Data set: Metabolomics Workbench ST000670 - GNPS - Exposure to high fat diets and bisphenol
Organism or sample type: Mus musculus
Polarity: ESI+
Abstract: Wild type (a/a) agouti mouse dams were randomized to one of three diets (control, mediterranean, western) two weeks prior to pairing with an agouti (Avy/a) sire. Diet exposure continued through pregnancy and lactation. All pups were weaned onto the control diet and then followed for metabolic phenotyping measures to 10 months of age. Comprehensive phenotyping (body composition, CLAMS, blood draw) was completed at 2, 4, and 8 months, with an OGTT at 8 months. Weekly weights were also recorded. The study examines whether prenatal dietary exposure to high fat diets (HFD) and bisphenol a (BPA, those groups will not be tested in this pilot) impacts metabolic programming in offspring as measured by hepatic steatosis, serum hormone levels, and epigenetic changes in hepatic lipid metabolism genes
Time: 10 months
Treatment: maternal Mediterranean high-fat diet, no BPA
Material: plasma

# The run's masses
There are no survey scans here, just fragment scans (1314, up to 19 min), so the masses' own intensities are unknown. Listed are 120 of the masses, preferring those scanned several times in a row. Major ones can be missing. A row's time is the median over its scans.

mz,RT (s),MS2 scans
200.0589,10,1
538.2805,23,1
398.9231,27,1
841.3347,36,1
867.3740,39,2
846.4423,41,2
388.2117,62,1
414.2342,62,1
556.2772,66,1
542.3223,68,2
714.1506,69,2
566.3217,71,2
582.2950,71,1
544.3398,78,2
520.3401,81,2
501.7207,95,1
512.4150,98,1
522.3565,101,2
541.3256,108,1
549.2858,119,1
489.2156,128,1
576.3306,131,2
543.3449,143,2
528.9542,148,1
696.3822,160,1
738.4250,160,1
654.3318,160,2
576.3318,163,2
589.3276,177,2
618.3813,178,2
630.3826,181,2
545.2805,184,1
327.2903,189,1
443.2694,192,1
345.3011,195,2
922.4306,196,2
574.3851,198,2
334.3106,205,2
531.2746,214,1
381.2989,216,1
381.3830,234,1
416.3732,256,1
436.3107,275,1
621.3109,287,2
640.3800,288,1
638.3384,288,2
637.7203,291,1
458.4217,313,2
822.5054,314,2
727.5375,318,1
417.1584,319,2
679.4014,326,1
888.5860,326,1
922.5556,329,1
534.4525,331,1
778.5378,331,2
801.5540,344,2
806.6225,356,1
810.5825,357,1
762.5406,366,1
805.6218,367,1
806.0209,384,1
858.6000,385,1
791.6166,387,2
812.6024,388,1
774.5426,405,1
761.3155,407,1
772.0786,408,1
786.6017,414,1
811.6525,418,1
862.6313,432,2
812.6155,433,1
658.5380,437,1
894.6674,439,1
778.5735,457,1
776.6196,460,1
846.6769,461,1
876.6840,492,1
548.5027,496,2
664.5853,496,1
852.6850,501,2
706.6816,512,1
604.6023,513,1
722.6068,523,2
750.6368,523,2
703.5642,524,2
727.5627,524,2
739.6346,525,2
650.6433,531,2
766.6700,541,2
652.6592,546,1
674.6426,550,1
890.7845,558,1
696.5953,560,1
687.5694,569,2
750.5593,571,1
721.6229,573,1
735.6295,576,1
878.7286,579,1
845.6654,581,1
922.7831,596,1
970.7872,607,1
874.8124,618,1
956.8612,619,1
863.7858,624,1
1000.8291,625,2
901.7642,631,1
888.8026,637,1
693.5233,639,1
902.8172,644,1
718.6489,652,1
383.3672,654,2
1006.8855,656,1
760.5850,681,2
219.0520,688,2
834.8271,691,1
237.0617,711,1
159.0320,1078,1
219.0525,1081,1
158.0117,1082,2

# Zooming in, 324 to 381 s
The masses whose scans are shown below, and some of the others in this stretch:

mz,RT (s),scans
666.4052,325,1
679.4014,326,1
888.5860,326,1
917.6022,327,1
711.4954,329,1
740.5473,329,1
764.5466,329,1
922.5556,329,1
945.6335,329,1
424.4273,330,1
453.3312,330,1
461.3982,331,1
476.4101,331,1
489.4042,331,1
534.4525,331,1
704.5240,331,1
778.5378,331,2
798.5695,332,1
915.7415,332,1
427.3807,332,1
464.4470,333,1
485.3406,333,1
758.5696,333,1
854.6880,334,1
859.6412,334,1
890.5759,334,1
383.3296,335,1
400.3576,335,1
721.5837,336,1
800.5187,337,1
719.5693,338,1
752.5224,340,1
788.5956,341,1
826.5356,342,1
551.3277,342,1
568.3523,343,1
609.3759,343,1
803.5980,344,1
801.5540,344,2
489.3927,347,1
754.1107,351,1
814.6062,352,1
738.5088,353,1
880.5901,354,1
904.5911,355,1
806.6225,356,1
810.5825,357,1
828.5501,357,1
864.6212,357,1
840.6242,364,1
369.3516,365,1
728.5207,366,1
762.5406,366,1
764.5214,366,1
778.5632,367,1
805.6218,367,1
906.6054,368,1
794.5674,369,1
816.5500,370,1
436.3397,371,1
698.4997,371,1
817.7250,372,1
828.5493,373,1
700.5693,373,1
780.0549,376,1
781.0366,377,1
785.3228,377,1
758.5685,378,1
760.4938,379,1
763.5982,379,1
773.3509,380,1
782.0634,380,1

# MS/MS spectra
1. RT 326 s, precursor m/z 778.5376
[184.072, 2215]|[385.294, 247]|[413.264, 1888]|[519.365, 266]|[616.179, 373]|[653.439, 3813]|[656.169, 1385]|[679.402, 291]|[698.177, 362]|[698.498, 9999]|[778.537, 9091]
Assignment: Tentative composition C44H77NO8P+.

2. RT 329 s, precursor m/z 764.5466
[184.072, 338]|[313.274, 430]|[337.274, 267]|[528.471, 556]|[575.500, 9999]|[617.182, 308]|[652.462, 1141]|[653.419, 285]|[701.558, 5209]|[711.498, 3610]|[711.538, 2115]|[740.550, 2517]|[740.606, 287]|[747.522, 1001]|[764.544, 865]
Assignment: The ion is C40H79NO10P+. This scan alone may not settle the call. (p = 0.92).
Peak assignments: 764.544 = C40H79NO10P+ (precursor); 711.498 = C40H72O8P+ loss of 2 H2O + NH3; 575.500 = C37H67O4+; 313.274 = C19H37O3+

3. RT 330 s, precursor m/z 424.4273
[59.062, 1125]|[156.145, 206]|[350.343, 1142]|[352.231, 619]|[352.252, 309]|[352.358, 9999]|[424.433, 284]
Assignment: Tentative formulas, best first: C26H54N3O+, score 0.19. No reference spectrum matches.

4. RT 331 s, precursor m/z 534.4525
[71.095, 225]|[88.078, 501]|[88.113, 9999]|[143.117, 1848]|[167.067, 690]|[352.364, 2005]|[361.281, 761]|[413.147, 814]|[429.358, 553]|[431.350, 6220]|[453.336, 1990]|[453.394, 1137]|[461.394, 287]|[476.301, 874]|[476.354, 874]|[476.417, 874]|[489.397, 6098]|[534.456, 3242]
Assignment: Tentative composition C33H60NO4+. This scan alone may not settle the call.

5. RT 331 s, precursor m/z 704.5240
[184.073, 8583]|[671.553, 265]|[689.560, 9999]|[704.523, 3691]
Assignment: The ion is C38H75NO8P+.

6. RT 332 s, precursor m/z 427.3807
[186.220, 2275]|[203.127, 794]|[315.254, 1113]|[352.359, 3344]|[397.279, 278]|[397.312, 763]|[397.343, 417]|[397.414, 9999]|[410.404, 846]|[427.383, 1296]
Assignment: Tentative composition C26H51O4+. This scan alone may not settle the call. Much of the strong signal is not assigned to this ion.

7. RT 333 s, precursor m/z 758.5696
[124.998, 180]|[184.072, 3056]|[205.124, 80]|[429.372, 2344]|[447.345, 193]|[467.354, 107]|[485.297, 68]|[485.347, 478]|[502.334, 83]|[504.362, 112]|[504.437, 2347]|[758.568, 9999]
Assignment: [M+H]+ of PC 34:2, C42H80NO8P (rule-based lipid annotation).
Peak assignments: 758.568 = C42H81NO8P+ (precursor); 447.345 = C28H47O4+; 429.372 = C29H49O2+; 184.072 = C5H15NO4P+

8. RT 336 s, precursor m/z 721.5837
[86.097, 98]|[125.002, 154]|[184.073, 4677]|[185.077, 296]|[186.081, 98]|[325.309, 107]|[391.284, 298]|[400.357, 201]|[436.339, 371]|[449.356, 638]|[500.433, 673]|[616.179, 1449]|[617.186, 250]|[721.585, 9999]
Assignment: Likely formula C39H81N2O7P ([M+H]+, ion C39H82N2O7P+). (p = 0.78).
Peak assignments: 721.585 = C39H82N2O7P+ (precursor); 391.284 = C24H39O4+; 184.073 = C5H15NO4P+

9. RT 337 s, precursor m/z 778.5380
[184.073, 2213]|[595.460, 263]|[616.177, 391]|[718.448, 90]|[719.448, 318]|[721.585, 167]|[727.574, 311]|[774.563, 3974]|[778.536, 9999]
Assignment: phosphatidylcholine; PC 36:6; C44H76NO8P; [M+H]+.
Peak assignments: 778.536 = C44H77NO8P+ (precursor); 184.073 = C5H15NO4P+

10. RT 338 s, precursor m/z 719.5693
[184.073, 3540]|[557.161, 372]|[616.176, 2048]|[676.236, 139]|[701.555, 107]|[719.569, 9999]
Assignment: Likely formula C39H79N2O7P ([M+H]+, ion C39H80N2O7P+). (p = 0.85).
Peak assignments: 719.569 = C39H80N2O7P+ (precursor); 184.073 = C5H15NO4P+

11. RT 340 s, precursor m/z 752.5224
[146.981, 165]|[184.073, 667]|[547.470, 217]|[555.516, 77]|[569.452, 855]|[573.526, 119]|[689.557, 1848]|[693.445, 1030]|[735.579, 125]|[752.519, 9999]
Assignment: Tentative composition C40H76NNaO8P+. This scan alone may not settle the call. (p = 0.81).
Peak assignments: 752.519 = C40H76NNaO8P+ (precursor); 693.445 = C37H67NaO8P+ loss of C3H9N; 573.526 = C38H69O3+ loss of C2H7NNaO5P; 555.516 = C38H67O2+; 146.981 = C2H5NaO4P+

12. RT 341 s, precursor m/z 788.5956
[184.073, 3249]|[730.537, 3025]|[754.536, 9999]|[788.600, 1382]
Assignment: Tentative composition C44H85NO8P+. What was isolated is the M+2 isotope of that ion.

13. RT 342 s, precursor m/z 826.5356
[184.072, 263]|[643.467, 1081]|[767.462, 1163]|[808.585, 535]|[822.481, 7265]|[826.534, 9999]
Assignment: The ion is C46H78NNaO8P+.

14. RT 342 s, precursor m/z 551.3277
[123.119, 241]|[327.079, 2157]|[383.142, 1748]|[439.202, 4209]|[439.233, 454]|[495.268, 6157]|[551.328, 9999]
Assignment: [M+H]+ of C34H47O4P; best candidate, uncertain: bis(2,4-ditert-butylphenyl) phenyl phosphate, CC(C)(C)c1ccc(OP(=O)(Oc2ccccc2)Oc2ccc(C(C)(C)C)cc2C(C)(C)C)c(C(C)(C)C)c1. (p = 0.55).
Possible structures for C34H47O4P [M+H]+ (probability): 0.55 bis(2,4-ditert-butylphenyl) phenyl phosphate, CC(C)(C)c1ccc(OP(=O)(Oc2ccccc2)Oc2ccc(C(C)(C)C)cc2C(C)(C)C)c(C(C)(C)C)c1; 0.45 none of these
Peak assignments: 551.328 = C34H48O4P+ (precursor); 495.268 = C30H40O4P+ loss of C4H8; 439.202 = C26H32O4P+ loss of C8H16; 383.142 = C22H24O4P+ loss of C12H24; 327.079 = C18H16O4P+

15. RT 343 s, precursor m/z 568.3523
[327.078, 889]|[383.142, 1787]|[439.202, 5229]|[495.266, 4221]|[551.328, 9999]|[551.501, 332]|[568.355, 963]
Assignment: Elutes with scan 14, and together they fit one molecule, C34H47O4P, as [M+H]+ there and [M+NH4]+ here. The ion is then C34H51NO4P+.
Possible structures for C34H47O4P [M+NH4]+ (probability): 0.22 bis(2,4-ditert-butylphenyl) phenyl phosphate, CC(C)(C)c1ccc(OP(=O)(Oc2ccccc2)Oc2ccc(C(C)(C)C)cc2C(C)(C)C)c(C(C)(C)C)c1; 0.12 CC(C)(C)c1ccc(OP(=O)(Oc2ccc(C(C)(C)C)cc2)Oc2ccc(C(C)(C)C)cc2C(C)(C)C)cc1 (in silico); 0.66 none of these
Peak assignments: 568.355 = C34H51NO4P+ (precursor); 551.328 = C34H48O4P+ loss of NH3; 495.266 = C30H40O4P+ loss of C4H11N; 439.202 = C26H32O4P+ loss of C8H19N; 383.142 = C22H24O4P+ loss of C12H27N; 327.078 = C18H16O4P+

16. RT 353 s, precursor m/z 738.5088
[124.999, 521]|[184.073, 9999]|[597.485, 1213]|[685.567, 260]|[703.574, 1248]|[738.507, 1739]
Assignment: The ion is C41H73NO8P+. (p = 0.99).
Peak assignments: 738.507 = C41H73NO8P+ (precursor); 184.073 = C5H15NO4P+; 124.999 = C2H6O4P+

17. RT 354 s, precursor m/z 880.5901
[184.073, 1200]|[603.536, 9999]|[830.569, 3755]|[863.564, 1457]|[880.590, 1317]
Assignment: Likely formula C45H83O13P ([M+NH4]+, ion C45H87NO13P+). (p = 0.93). Likely class: Glycerophospholipids.
Peak assignments: 880.590 = C45H87NO13P+ (precursor); 863.564 = C45H84O13P+ loss of NH3; 603.536 = C39H71O4+; 184.073 = C5H15NO4P+

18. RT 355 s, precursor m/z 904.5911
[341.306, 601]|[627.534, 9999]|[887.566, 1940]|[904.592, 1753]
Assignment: Likely formula C47H83O13P ([M+NH4]+, ion C47H87NO13P+). (p = 0.99).
Peak assignments: 904.592 = C47H87NO13P+ (precursor); 887.566 = C47H84O13P+ loss of NH3; 627.534 = C41H71O4+; 341.306 = C21H41O3+

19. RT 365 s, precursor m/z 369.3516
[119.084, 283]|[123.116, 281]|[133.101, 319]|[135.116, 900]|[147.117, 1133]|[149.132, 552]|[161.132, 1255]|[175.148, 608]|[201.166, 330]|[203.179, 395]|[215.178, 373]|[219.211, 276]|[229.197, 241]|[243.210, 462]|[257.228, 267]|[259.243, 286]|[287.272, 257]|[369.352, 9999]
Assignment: The ion is C27H45+. (p = 1.00).
Peak assignments: 369.352 = C27H45+ (precursor); 287.272 = C21H35+ loss of C6H10; 259.243 = C19H31+ loss of C8H14; 243.210 = C18H27+ loss of C9H18; 219.211 = C16H27+ loss of C11H18; 215.178 = C16H23+ loss of C11H22; 203.179 = C15H23+ loss of C12H22; 175.148 = C13H19+ loss of C14H26; 161.132 = C12H17+; 149.132 = C11H17+; 147.117 = C11H15+; 135.116 = C10H15+; 133.101 = C10H13+; 123.116 = C9H15+

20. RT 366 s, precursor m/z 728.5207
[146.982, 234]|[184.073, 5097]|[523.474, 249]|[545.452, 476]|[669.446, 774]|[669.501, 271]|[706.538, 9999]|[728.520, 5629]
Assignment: The ion is C38H76NNaO8P+. This ion alone may not settle the call.

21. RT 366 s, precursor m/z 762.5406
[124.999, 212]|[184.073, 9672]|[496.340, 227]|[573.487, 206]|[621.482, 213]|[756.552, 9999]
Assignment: Tentative composition C42H78NNaO7P+. This ion alone may not settle the call.

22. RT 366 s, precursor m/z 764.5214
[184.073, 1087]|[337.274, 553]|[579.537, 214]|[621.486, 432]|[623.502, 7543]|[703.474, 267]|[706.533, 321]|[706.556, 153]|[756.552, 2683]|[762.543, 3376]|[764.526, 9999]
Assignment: The ion is C43H75NO8P+. (p = 0.96). Likely class: Glycerophospholipids.
Peak assignments: 764.526 = C43H75NO8P+ (precursor); 623.502 = C41H67O4+ loss of C2H8NO4P; 337.274 = C21H37O3+; 184.073 = C5H15NO4P+

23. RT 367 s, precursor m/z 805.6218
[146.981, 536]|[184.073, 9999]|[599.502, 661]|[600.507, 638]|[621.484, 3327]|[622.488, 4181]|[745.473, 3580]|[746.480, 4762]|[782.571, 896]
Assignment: Tentative composition C47H86N2O6P+. This scan alone may not settle the call.

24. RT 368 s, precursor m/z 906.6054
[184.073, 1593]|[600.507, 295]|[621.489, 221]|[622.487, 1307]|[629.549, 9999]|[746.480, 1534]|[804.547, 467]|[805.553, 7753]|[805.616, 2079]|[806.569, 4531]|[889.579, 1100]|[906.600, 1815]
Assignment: Tentative composition C47H89NO13P+. (p = 0.71).
Peak assignments: 906.600 = C47H89NO13P+ (precursor); 889.579 = C47H86O13P+ loss of NH3; 806.569 = C46H81NO8P+; 746.480 = C35H73NO13P+ loss of C12H16; 629.549 = C41H73O4+; 622.487 = C33H68NO9+; 184.073 = C5H15NO4P+

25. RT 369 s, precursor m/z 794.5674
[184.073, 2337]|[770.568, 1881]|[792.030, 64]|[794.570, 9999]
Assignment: Likely formula C45H80NO8P ([M+H]+, ion C45H81NO8P+). (p = 0.81).
Peak assignments: 794.570 = C45H81NO8P+ (precursor); 184.073 = C5H15NO4P+

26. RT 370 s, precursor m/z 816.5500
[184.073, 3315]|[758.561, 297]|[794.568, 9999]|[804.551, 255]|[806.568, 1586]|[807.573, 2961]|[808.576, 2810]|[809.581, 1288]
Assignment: Comes out with scan 25, and together they fit one molecule, C45H80NO8P, as [M+H]+ there and [M+Na]+ here. The ion is then C45H80NNaO8P+.

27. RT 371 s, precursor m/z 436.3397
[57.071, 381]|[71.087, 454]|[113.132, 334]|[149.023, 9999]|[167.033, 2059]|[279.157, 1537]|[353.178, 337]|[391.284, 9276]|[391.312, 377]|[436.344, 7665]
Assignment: Likely formula C26H42O4 ([M+NH4]+, ion C26H46NO4+). (p = 0.94).
Peak assignments: 436.344 = C26H46NO4+ (precursor); 391.284 = C24H39O4+ loss of C2H7N; 167.033 = C8H7O4+; 149.023 = C8H5O3+

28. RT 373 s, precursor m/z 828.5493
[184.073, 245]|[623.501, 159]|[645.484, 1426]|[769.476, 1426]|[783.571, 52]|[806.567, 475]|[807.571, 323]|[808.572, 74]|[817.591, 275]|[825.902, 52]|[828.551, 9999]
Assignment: Likely formula C46H80NO8P ([M+Na]+, ion C46H80NNaO8P+). (p = 0.75). Likely class: Glycerophospholipids.
Peak assignments: 828.551 = C46H80NNaO8P+ (precursor); 769.476 = C43H71NaO8P+ loss of C3H9N

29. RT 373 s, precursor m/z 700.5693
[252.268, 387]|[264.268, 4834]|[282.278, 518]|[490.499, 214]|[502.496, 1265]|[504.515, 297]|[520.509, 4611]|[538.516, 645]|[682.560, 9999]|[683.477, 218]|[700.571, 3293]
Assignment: The fragments point to hexosylceramide: HexCer 18:1;O2/16:0, C40H77NO8, [M+H]+.
Peak assignments: 700.571 = C40H78NO8+ (precursor); 682.560 = C40H76NO7+ loss of H2O; 538.516 = C34H68NO3+ loss of C6H10O5; 520.509 = C34H66NO2+ loss of C6H12O6; 502.496 = C34H64NO+ loss of C6H14O7; 282.278 = C18H36NO+; 264.268 = C18H34N+

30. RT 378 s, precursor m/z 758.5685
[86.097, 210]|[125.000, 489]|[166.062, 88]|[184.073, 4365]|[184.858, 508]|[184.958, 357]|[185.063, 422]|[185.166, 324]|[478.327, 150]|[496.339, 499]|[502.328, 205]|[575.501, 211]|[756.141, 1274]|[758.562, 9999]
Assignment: PC 34:2, C42H80NO8P, [M+H]+; phosphatidylcholine by its class-specific fragments.
Peak assignments: 758.562 = C42H81NO8P+ (precursor); 575.501 = C37H67O4+ loss of C5H14NO4P; 502.328 = C26H49NO6P+; 496.339 = C24H51NO7P+; 184.073 = C5H15NO4P+; 125.000 = C2H6O4P+; 86.097 = C5H12N+

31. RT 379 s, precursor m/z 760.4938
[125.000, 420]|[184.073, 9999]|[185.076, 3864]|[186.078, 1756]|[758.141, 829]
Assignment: Formula only (level 4): ion C43H71NO8P+; adduct uncertain.
Peak assignments: 184.073 = C5H15NO4P+; 125.000 = C2H6O4P+

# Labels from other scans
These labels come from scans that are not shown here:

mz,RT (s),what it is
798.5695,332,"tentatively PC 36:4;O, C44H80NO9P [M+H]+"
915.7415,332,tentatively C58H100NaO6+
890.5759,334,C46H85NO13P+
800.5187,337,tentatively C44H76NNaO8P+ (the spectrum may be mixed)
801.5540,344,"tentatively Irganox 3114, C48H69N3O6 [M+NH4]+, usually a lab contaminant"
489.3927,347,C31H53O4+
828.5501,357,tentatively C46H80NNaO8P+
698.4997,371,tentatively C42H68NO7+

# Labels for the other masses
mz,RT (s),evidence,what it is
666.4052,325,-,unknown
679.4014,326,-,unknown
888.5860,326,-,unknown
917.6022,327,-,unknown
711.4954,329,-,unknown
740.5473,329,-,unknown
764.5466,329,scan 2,probably C40H79NO10P+
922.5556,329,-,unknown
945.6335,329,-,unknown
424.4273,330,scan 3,unknown
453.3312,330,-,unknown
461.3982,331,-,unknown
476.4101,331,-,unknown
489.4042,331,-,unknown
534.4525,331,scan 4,tentatively C33H60NO4+
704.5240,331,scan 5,probably C38H75NO8P+
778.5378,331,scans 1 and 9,"PC 36:6, C44H76NO8P [M+H]+"
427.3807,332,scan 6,tentatively C26H51O4+ (the spectrum may be mixed)
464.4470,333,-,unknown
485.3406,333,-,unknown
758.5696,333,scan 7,"PC 34:2, C42H80NO8P [M+H]+"
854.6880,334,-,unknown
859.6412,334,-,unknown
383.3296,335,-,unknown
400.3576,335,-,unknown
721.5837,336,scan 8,probably C39H81N2O7P [M+H]+
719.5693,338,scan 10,probably C39H79N2O7P [M+H]+
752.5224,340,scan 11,tentatively C40H76NNaO8P+
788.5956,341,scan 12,perhaps an isotope peak of C44H85NO8P+
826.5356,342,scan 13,probably C46H78NNaO8P+
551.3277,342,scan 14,"tentatively bis(2,4-ditert-butylphenyl) phenyl phosphate, C34H47O4P [M+H]+, usually a lab contaminant"
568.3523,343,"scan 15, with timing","probably [M+NH4]+ of the molecule that gives 551.3277 (tentatively bis(2,4-ditert-butylphenyl) phenyl phosphate), usually a lab contaminant"
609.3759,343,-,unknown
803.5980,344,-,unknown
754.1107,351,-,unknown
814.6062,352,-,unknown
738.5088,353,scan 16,C41H73NO8P+
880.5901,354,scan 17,probably C45H83O13P [M+NH4]+
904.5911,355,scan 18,probably C47H83O13P [M+NH4]+
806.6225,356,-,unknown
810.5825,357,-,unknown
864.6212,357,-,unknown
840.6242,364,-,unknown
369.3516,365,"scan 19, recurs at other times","C27H45+ (perhaps background, or a peak's tail)"
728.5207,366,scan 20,probably C38H76NNaO8P+
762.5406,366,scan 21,tentatively C42H78NNaO7P+
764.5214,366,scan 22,C43H75NO8P+
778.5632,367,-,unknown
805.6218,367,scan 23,tentatively C47H86N2O6P+
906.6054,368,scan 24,tentatively C47H89NO13P+
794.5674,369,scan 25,probably C45H80NO8P [M+H]+
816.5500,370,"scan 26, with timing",probably [M+Na]+ of the molecule that gives 794.5674 (C45H80NO8P)
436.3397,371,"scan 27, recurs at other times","probably C26H42O4 [M+NH4]+ (perhaps background, or a peak's tail)"
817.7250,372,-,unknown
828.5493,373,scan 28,probably C46H80NO8P [M+Na]+
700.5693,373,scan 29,"HexCer 18:1;O2/16:0, C40H77NO8 [M+H]+"
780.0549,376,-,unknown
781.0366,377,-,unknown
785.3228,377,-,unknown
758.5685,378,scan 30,"PC 34:2, C42H80NO8P [M+H]+"
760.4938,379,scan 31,C43H71NO8P+
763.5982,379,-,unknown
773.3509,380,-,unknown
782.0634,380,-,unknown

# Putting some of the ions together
- At 342 s, 2 masses probably come from one molecule, tentatively bis(2,4-ditert-butylphenyl) phenyl phosphate (C34H47O4P), usually a lab contaminant: 551.3277 [M+H]+ and 568.3523 [M+NH4]+.
- At 369 s, 2 masses probably come from one molecule, C45H80NO8P: 794.5674 [M+H]+ and 816.5500 [M+Na]+.